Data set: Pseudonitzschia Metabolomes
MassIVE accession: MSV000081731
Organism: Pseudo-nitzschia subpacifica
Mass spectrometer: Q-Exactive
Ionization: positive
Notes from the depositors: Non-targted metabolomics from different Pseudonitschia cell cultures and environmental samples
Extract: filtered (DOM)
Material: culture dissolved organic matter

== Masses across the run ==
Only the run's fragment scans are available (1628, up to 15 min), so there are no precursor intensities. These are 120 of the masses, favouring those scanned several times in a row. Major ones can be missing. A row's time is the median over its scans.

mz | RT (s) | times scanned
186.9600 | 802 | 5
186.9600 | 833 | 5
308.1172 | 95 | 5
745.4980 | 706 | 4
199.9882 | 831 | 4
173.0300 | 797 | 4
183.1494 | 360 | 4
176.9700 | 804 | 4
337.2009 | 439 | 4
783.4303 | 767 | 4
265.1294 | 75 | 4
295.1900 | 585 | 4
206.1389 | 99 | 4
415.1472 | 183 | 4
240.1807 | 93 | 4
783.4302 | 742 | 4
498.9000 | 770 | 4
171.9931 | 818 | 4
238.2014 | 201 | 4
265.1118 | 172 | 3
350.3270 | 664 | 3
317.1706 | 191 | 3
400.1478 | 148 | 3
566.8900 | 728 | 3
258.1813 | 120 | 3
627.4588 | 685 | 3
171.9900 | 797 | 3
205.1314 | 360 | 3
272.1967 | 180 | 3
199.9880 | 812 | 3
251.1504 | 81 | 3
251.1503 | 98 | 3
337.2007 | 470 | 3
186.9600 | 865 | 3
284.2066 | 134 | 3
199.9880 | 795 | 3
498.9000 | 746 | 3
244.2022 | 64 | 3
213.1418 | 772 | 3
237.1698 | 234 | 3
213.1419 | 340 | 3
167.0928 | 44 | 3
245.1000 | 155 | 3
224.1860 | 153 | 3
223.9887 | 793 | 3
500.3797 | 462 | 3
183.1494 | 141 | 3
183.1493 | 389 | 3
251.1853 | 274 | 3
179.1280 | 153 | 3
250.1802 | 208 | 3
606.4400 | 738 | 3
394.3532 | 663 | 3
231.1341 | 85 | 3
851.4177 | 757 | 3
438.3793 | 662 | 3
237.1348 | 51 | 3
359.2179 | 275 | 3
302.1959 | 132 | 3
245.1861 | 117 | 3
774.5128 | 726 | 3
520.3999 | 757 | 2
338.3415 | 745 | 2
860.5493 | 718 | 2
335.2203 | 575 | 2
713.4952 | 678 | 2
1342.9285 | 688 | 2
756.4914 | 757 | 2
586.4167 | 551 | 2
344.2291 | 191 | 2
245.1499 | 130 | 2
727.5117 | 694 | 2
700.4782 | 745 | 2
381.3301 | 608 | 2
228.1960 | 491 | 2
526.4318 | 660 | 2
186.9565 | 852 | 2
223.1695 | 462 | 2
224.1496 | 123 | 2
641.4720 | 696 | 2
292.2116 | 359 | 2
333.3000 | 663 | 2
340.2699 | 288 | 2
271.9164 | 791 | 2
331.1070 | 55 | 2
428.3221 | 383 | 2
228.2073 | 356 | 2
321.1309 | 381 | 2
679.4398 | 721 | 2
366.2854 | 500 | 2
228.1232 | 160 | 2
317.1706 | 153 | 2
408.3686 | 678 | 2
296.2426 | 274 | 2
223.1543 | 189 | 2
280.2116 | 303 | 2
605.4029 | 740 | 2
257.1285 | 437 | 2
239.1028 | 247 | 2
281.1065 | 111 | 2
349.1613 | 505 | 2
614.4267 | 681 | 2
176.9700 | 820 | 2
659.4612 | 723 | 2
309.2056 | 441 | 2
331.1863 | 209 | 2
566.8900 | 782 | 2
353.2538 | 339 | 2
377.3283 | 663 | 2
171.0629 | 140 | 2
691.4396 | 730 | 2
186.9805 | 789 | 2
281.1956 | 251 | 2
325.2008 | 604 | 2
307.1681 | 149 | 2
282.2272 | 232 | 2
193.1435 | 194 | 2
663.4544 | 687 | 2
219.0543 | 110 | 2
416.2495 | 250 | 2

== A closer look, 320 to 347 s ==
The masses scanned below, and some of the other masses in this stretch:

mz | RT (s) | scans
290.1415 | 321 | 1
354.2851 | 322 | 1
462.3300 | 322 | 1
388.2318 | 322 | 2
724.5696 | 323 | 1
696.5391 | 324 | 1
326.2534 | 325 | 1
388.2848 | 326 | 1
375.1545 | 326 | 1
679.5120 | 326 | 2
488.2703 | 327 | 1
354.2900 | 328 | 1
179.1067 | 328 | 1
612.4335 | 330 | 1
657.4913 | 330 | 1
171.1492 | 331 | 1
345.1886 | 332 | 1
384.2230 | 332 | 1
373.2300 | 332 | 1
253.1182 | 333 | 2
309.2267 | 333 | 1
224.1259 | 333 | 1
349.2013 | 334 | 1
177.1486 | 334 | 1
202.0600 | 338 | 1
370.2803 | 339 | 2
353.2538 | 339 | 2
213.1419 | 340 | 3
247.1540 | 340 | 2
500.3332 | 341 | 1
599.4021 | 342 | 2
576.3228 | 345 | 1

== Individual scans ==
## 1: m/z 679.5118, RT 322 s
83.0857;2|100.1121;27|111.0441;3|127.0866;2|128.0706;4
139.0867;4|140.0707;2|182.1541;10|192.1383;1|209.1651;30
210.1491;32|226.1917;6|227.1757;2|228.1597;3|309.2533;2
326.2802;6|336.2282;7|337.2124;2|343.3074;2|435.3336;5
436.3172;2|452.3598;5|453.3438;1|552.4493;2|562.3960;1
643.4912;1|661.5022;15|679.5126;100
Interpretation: Tentatively O=C1CCCCC(=O)NCCCCCCNC(=O)CCCCC(=O)NCCCCCCNC(=O)CCCCC(=O)NCCCCCCN1 or a related isomer (C36H66N6O6, [M+H]+). Likely class: Lactams.
Ranked candidates for C36H66N6O6 [M+H]+:
0.35 O=C1CCCCC(=O)NCCCCCCNC(=O)CCCCC(=O)NCCCCCCNC(=O)CCCCC(=O)NCCCCCCN1
0.65 not listed
Peak formulas, by exact mass:
m/z 83.0857 C6H11+
m/z 100.1121 C6H14N+
m/z 111.0441 C6H7O2+
m/z 127.0866 C6H11N2O+
m/z 128.0706 C6H10NO2+
m/z 139.0867 C7H11N2O+
m/z 140.0707 C7H10NO2+
m/z 182.1541 C11H20NO+
m/z 209.1651 C12H21N2O+
m/z 210.1491 C12H20NO2+
m/z 226.1917 C12H24N3O+
m/z 227.1757 C12H23N2O2+
m/z 228.1597 C12H22NO3+
m/z 309.2533 C18H33N2O2+
m/z 326.2802 C18H36N3O2+
m/z 336.2282 C18H30N3O3+
m/z 337.2124 C18H29N2O4+
m/z 343.3074 C18H39N4O2+
m/z 435.3336 C24H43N4O3+
m/z 436.3172 C24H42N3O4+
m/z 452.3598 C24H46N5O3+
m/z 552.4493 C30H58N5O4+
m/z 562.3960 C30H52N5O5+
m/z 661.5022 C36H65N6O5+
m/z 679.5126 precursor

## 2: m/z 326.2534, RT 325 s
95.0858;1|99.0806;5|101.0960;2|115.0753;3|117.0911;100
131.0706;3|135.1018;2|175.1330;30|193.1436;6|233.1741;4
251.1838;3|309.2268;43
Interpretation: Tentatively PPG (5), CC(O)COC(C)COC(C)COC(C)COC(C)CO or a related isomer (C15H32O6, [M+NH4]+).
Ranked candidates for C15H32O6 [M+NH4]+:
0.33 PPG (5), CC(O)COC(C)COC(C)COC(C)COC(C)CO
0.22 OCCCOCCCOCCCOCCCOCCCO
0.06 CC(O)COCC(C)OCC(C)OCC(C)OCC(C)O (in silico)
0.04 CC(O)COC(C)COCC(C)OCC(C)OCC(C)O
0.03 CC(O)COCC(C)OC(C)COCC(C)OC(C)CO
0.32 not listed
Peak formulas, by exact mass:
m/z 99.0806 C6H11O+
m/z 117.0911 C6H13O2+
m/z 175.1330 C9H19O3+
m/z 193.1436 C9H21O4+
m/z 233.1741 C12H25O4+
m/z 309.2268 C15H33O6+

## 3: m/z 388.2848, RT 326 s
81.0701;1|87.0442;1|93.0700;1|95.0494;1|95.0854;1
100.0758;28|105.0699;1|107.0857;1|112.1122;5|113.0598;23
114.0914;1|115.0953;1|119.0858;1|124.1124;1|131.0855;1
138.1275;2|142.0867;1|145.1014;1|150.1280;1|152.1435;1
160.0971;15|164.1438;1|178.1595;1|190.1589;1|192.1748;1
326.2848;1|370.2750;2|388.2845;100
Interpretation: The ion is C24H38NO3+.
Peak formulas, by exact mass:
m/z 100.0758 C5H10NO+
m/z 112.1122 C7H14N+
m/z 113.0598 C6H9O2+
m/z 138.1275 C9H16N+
m/z 160.0971 C7H14NO3+
m/z 326.2848 C23H36N+
m/z 370.2750 C24H36NO2+
m/z 388.2845 precursor

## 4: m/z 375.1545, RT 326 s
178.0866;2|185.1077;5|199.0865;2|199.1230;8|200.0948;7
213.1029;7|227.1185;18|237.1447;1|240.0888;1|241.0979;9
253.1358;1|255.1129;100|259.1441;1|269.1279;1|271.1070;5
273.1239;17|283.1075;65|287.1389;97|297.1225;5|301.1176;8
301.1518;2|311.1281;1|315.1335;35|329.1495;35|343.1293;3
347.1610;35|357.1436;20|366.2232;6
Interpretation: Losses from the precursor: H2O to 357.1436, CO to 347.1610, CH2O2 to 329.1495, C2H4O2 to 315.1335. Tentative formulas, best first: C19H23N2O6+ 0.73. Top candidate: [M+H]+ of C19H22N2O6. Assuming C19H23N2O6+: fragment formulas: 347.1610 C18H23N2O5+, 329.1495 C18H21N2O4+, 315.1335 C17H19N2O4+, 301.1176 C16H17N2O4+, 287.1389 C16H19N2O3+, 283.1075 C16H15N2O3+, 273.1239 C15H17N2O3+, 255.1129 C15H15N2O2+, 241.0979 C14H13N2O2+, 227.1185 C14H15N2O+, 213.1029 C13H13N2O+, 199.1230 C13H15N2+, 185.1077 C12H13N2+.

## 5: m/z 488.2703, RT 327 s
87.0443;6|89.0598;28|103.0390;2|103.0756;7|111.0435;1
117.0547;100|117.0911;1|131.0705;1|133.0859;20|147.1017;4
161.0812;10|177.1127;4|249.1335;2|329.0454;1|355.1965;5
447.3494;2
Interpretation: Likely formula C20H38O12 ([M+NH4]+, ion C20H42NO12+). Likely class: Carboxylic acids and derivatives.
Peak formulas, by exact mass:
m/z 87.0443 C4H7O2+
m/z 89.0598 C4H9O2+
m/z 103.0756 C5H11O2+
m/z 117.0547 C5H9O3+
m/z 133.0859 C6H13O3+
m/z 161.0812 C7H13O4+
m/z 177.1127 C8H17O4+
m/z 355.1965 C15H31O9+

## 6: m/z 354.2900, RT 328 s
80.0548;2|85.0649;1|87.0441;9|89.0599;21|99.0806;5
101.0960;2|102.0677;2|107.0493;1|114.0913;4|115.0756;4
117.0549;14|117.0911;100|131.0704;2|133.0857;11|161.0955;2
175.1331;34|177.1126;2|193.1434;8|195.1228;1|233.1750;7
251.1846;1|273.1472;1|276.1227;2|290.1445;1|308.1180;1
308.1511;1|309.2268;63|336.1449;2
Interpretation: By mass alone: 133.0857 C6H13O3+, 117.0911 C6H13O2+, 117.0549 C5H9O3+, 89.0599 C4H9O2+, 87.0441 C4H7O2+. Commonly read as 89.0599 (polyethylene glycol unit), though other structures fit.

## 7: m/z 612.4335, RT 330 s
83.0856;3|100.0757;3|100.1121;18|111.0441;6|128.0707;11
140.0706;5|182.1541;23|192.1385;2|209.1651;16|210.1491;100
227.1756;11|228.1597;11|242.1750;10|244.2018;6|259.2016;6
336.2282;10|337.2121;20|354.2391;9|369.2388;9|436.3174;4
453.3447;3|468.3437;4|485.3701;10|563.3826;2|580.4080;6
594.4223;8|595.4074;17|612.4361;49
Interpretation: Likely formula C31H57N5O7 ([M+H]+, ion C31H58N5O7+).
Peak formulas, by exact mass:
m/z 100.1121 C6H14N+
m/z 111.0441 C6H7O2+
m/z 128.0707 C6H10NO2+
m/z 140.0706 C7H10NO2+
m/z 182.1541 C11H20NO+
m/z 209.1651 C12H21N2O+
m/z 210.1491 C12H20NO2+
m/z 227.1756 C12H23N2O2+
m/z 228.1597 C12H22NO3+
m/z 242.1750 C13H24NO3+
m/z 244.2018 C12H26N3O2+
m/z 259.2016 C13H27N2O3+
m/z 336.2282 C18H30N3O3+
m/z 337.2121 C18H29N2O4+
m/z 354.2391 C18H32N3O4+
m/z 369.2388 C19H33N2O5+
m/z 485.3701 C25H49N4O5+
m/z 580.4080 C30H54N5O6+
m/z 594.4223 C31H56N5O6+
m/z 595.4074 C31H55N4O7+
m/z 612.4361 precursor

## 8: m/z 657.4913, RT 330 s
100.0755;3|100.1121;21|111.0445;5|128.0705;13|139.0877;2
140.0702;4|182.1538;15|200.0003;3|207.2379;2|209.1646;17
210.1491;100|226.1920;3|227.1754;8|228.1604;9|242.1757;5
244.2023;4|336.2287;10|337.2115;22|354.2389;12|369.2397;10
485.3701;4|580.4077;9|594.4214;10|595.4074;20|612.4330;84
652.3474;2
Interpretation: Losses from the precursor: C2H7N to 612.4330. By mass alone: 128.0705 C6H10NO2+, 100.1121 C6H14N+.

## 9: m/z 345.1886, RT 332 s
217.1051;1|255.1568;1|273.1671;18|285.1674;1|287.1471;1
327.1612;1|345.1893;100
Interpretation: Best ion formula, uncertain: C15H30NaO7+.
Peak formulas, by exact mass:
m/z 217.1051 C8H18NaO5+
m/z 255.1568 C12H24NaO4+
m/z 273.1671 C12H26NaO5+
m/z 287.1471 C12H24NaO6+
m/z 345.1893 precursor

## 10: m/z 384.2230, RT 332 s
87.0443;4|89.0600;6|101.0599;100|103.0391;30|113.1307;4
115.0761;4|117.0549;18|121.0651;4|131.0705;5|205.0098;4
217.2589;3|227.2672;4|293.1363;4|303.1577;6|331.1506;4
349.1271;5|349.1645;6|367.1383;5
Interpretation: Best ion formula, uncertain: C16H34NO9+. The call may need more than this one scan.
Ranked candidates for C16H30O9 [M+NH4]+:
0.40 CCOC(=O)CCOCCOCCOCCOCCOCC(=O)OC
0.60 not listed
Peak formulas, by exact mass:
m/z 87.0443 C4H7O2+
m/z 89.0600 C4H9O2+
m/z 101.0599 C5H9O2+
m/z 103.0391 C4H7O3+
m/z 117.0549 C5H9O3+
m/z 121.0651 C8H9O+
m/z 131.0705 C6H11O3+

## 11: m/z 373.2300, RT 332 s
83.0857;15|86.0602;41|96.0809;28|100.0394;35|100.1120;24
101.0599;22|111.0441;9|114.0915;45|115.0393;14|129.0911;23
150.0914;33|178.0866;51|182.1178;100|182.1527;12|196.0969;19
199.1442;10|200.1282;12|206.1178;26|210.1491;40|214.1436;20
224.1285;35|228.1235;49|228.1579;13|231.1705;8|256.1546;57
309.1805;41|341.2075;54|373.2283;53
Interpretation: By mass alone: 150.0914 C9H12NO+, 129.0911 C7H13O2+, 115.0393 C5H7O3+, 114.0915 C6H12NO+, 111.0441 C6H7O2+, 101.0599 C5H9O2+, 100.1120 C6H14N+, 100.0394 C4H6NO2+, 96.0809 C6H10N+, 86.0602 C4H8NO+, 83.0857 C6H11+.

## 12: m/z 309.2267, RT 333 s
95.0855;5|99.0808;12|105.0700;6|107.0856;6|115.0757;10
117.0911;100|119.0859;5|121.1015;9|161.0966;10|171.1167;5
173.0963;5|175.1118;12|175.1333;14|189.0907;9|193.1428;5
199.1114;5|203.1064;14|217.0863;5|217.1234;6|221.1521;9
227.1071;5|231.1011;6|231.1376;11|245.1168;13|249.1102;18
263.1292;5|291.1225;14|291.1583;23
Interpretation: Likely formula C15H32O6 ([M+H]+, ion C15H33O6+). This scan alone may not settle the call.
Peak formulas, by exact mass:
m/z 95.0855 C7H11+
m/z 99.0808 C6H11O+
m/z 105.0700 C8H9+
m/z 107.0856 C8H11+
m/z 115.0757 C6H11O2+
m/z 117.0911 C6H13O2+
m/z 119.0859 C9H11+
m/z 121.1015 C9H13+
m/z 161.0966 C11H13O+
m/z 175.1333 C9H19O3+
m/z 193.1428 C9H21O4+

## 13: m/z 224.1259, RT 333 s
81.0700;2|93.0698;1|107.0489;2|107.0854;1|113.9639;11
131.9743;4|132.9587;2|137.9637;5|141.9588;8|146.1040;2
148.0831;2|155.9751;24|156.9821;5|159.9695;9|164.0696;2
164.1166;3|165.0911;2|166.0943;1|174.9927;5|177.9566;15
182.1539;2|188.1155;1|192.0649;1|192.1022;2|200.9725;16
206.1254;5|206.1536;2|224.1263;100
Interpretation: Likely inorganic or metal-containing ion.

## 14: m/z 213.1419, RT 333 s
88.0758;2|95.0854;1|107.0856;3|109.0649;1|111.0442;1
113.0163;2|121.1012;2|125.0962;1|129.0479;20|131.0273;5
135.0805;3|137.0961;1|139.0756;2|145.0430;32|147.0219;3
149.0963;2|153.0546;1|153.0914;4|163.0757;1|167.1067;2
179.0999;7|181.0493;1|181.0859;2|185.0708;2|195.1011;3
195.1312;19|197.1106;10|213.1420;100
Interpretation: Losses from the precursor: H2O to 195.1312. By mass alone: 121.1012 C9H13+, 107.0856 C8H11+.

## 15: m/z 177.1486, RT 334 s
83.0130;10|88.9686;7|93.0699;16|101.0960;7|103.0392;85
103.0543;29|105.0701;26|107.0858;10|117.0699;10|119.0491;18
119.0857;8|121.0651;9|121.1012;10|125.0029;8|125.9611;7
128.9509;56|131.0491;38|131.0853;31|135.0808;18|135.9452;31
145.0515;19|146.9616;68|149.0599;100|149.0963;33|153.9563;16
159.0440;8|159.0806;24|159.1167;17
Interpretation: Best ion formula, uncertain: C9H21O3+. This scan alone may not settle the call. Some main peaks are unassigned, so the spectrum may be mixed.

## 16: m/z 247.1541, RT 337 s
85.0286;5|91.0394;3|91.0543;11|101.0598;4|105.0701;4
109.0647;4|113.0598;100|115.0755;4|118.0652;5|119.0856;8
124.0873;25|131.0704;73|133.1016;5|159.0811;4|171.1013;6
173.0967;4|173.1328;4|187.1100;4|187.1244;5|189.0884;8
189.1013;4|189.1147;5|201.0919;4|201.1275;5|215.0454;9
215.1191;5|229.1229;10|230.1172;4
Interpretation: Likely formula C12H22O5 ([M+H]+, ion C12H23O5+).
Peak formulas, by exact mass:
m/z 85.0286 C4H5O2+
m/z 91.0543 C7H7+
m/z 101.0598 C5H9O2+
m/z 113.0598 C6H9O2+
m/z 115.0755 C6H11O2+
m/z 119.0856 C9H11+
m/z 131.0704 C6H11O3+
m/z 133.1016 C10H13+
m/z 171.1013 C9H15O3+

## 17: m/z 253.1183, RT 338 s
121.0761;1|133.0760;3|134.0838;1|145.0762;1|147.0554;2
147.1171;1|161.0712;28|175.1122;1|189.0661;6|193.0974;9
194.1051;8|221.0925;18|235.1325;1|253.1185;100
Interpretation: Likely formula C12H16N2O4 ([M+H]+, ion C12H17N2O4+).
Ranked candidates for C12H16N2O4 [M+H]+:
0.11 methyl 3-[5-(3-methoxy-3-oxopropyl)pyrazin-2-yl]propanoate, COC(=O)CCc1cnc(CCC(=O)OC)cn1
0.89 not listed
Peak formulas, by exact mass:
m/z 133.0760 C8H9N2+
m/z 147.0554 C8H7N2O+
m/z 147.1171 C11H15+
m/z 161.0712 C9H9N2O+
m/z 189.0661 C10H9N2O2+
m/z 193.0974 C10H13N2O2+
m/z 194.1051 C10H14N2O2+•
m/z 221.0925 C11H13N2O3+
m/z 253.1185 precursor

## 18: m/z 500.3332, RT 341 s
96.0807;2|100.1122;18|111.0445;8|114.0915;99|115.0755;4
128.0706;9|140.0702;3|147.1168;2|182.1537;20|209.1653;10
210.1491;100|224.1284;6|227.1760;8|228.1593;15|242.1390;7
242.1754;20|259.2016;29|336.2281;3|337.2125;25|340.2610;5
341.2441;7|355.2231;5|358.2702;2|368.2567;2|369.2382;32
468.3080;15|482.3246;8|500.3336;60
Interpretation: Likely formula C25H45N3O7 ([M+H]+, ion C25H46N3O7+). Likely class: Fatty Acyls.
Peak formulas, by exact mass:
m/z 100.1122 C6H14N+
m/z 111.0445 C6H7O2+
m/z 114.0915 C6H12NO+
m/z 115.0755 C6H11O2+
m/z 128.0706 C6H10NO2+
m/z 182.1537 C11H20NO+
m/z 209.1653 C12H21N2O+
m/z 210.1491 C12H20NO2+
m/z 224.1284 C12H18NO3+
m/z 227.1760 C12H23N2O2+
m/z 228.1593 C12H22NO3+
m/z 242.1390 C12H20NO4+
m/z 242.1754 C13H24NO3+
m/z 259.2016 C13H27N2O3+
m/z 337.2125 C18H29N2O4+
m/z 341.2441 C18H33N2O4+
m/z 355.2231 C18H31N2O5+
m/z 369.2382 C19H33N2O5+
m/z 468.3080 C24H42N3O6+
m/z 482.3246 C25H44N3O6+
m/z 500.3336 precursor

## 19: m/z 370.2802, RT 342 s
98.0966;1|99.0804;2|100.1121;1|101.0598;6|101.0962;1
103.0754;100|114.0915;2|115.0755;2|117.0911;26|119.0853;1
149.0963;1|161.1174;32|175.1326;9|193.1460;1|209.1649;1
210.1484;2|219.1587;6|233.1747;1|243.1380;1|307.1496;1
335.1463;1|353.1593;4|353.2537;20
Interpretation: Likely formula C17H36O7 ([M+NH4]+, ion C17H40NO7+). Likely class: Organooxygen compounds.
Ranked candidates for C17H36O7 [M+NH4]+:
0.07 CC(O)COC(C)COC(C)COC(C)COC(C)COCCO (in silico)
0.03 OCCCOCCCOCCCOCCCOCCOCCCO (in silico)
0.90 not listed
Peak formulas, by exact mass:
m/z 101.0598 C5H9O2+
m/z 103.0754 C5H11O2+
m/z 117.0911 C6H13O2+
m/z 161.1174 C8H17O3+
m/z 175.1326 C9H19O3+
m/z 353.2537 C17H37O7+

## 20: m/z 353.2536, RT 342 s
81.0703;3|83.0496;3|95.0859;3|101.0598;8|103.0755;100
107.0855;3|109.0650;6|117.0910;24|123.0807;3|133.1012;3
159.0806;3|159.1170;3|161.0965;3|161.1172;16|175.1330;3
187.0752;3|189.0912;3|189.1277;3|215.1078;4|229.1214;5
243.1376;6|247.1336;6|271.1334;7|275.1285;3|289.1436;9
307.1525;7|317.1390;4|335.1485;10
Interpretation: Elutes with scan 19, and together they fit one molecule, C17H36O7, as [M+NH4]+ there and [M+H]+ here. So this ion is probably C17H37O7+.
Peak formulas, by exact mass:
m/z 101.0598 C5H9O2+
m/z 103.0755 C5H11O2+
m/z 109.0650 C7H9O+
m/z 117.0910 C6H13O2+
m/z 161.1172 C8H17O3+

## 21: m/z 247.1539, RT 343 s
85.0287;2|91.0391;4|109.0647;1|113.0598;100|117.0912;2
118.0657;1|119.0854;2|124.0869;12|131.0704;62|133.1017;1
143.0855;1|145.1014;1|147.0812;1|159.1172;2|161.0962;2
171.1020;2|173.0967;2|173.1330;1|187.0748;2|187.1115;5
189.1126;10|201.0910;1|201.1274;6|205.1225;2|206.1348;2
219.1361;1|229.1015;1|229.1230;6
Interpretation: Likely formula C12H22O5 ([M+H]+, ion C12H23O5+).
Peak formulas, by exact mass:
m/z 91.0391 C3H7O3+
m/z 113.0598 C6H9O2+
m/z 131.0704 C6H11O3+
m/z 189.1126 C9H17O4+

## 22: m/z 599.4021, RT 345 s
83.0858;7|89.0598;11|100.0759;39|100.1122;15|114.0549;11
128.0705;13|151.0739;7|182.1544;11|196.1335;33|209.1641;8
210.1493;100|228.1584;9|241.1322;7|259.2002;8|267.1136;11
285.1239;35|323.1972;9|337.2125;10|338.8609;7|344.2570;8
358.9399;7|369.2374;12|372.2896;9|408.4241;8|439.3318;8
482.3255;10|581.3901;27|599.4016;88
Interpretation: Likely formula C30H54N4O8 ([M+H]+, ion C30H55N4O8+).
Peak formulas, by exact mass:
m/z 83.0858 C6H11+
m/z 100.0759 C5H10NO+
m/z 100.1122 C6H14N+
m/z 114.0549 C5H8NO2+
m/z 128.0705 C6H10NO2+
m/z 182.1544 C11H20NO+
m/z 196.1335 C11H18NO2+
m/z 209.1641 C12H21N2O+
m/z 210.1493 C12H20NO2+
m/z 267.1136 C16H15N2O2+
m/z 285.1239 C16H17N2O3+
m/z 323.1972 C17H27N2O4+
m/z 337.2125 C18H29N2O4+
m/z 372.2896 C24H38NO2+
m/z 439.3318 C28H43N2O2+
m/z 581.3901 C30H53N4O7+
m/z 599.4016 precursor

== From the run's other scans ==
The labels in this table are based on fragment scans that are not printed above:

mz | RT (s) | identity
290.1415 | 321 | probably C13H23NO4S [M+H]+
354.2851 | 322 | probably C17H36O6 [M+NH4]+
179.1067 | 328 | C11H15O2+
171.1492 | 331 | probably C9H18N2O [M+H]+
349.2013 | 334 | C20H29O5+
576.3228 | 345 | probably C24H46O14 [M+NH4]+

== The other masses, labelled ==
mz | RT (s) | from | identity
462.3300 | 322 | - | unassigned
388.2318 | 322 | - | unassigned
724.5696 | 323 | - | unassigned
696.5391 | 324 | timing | probably [M+NH4]+ of the molecule that gives 679.5120 (C36H66N6O6), usually a lab contaminant
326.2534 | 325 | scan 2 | tentatively PPG (5) or an isomer, C15H32O6 [M+NH4]+, usually a lab contaminant
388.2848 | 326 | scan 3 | C24H38NO3+
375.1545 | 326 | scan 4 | unassigned
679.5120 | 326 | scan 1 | tentatively O=C1CCCCC(=O)NCCCCCCNC(=O)CCCCC(=O)NCCCCCCNC(=O)CCCCC(=O)NCCCCCCN1 or an isomer, C36H66N6O6 [M+H]+, usually a lab contaminant
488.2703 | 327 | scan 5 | probably C20H38O12 [M+NH4]+
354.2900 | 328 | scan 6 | unassigned
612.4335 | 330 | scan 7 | probably C31H57N5O7 [M+H]+
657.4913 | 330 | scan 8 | unassigned
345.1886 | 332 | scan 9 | tentatively C15H30NaO7+
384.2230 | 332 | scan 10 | tentatively C16H34NO9+
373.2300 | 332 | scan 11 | unassigned
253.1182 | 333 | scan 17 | probably C12H16N2O4 [M+H]+
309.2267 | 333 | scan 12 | probably C15H32O6 [M+H]+
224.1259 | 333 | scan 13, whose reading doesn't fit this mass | unassigned
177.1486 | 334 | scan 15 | tentatively C9H21O3+ (the spectrum may be mixed)
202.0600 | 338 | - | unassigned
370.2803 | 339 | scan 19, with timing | probably [M+NH4]+ of the molecule that gives 353.2538 (C17H36O7)
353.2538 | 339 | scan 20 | probably C17H36O7 [M+H]+
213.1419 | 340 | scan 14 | unassigned
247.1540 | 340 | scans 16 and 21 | probably C12H22O5 [M+H]+
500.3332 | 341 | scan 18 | probably C25H45N3O7 [M+H]+
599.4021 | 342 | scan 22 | probably C30H54N4O8 [M+H]+

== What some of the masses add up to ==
- At 326 s, 2 masses probably come from one molecule, tentatively O=C1CCCCC(=O)NCCCCCCNC(=O)CCCCC(=O)NCCCCCCNC(=O)CCCCC(=O)NCCCCCCN1 or an isomer (C36H66N6O6), usually a lab contaminant: 679.5120 [M+H]+ and 696.5391 [M+NH4]+.
- At 339 s, 2 masses probably come from one molecule, C17H36O7: 353.2538 [M+H]+ and 370.2803 [M+NH4]+.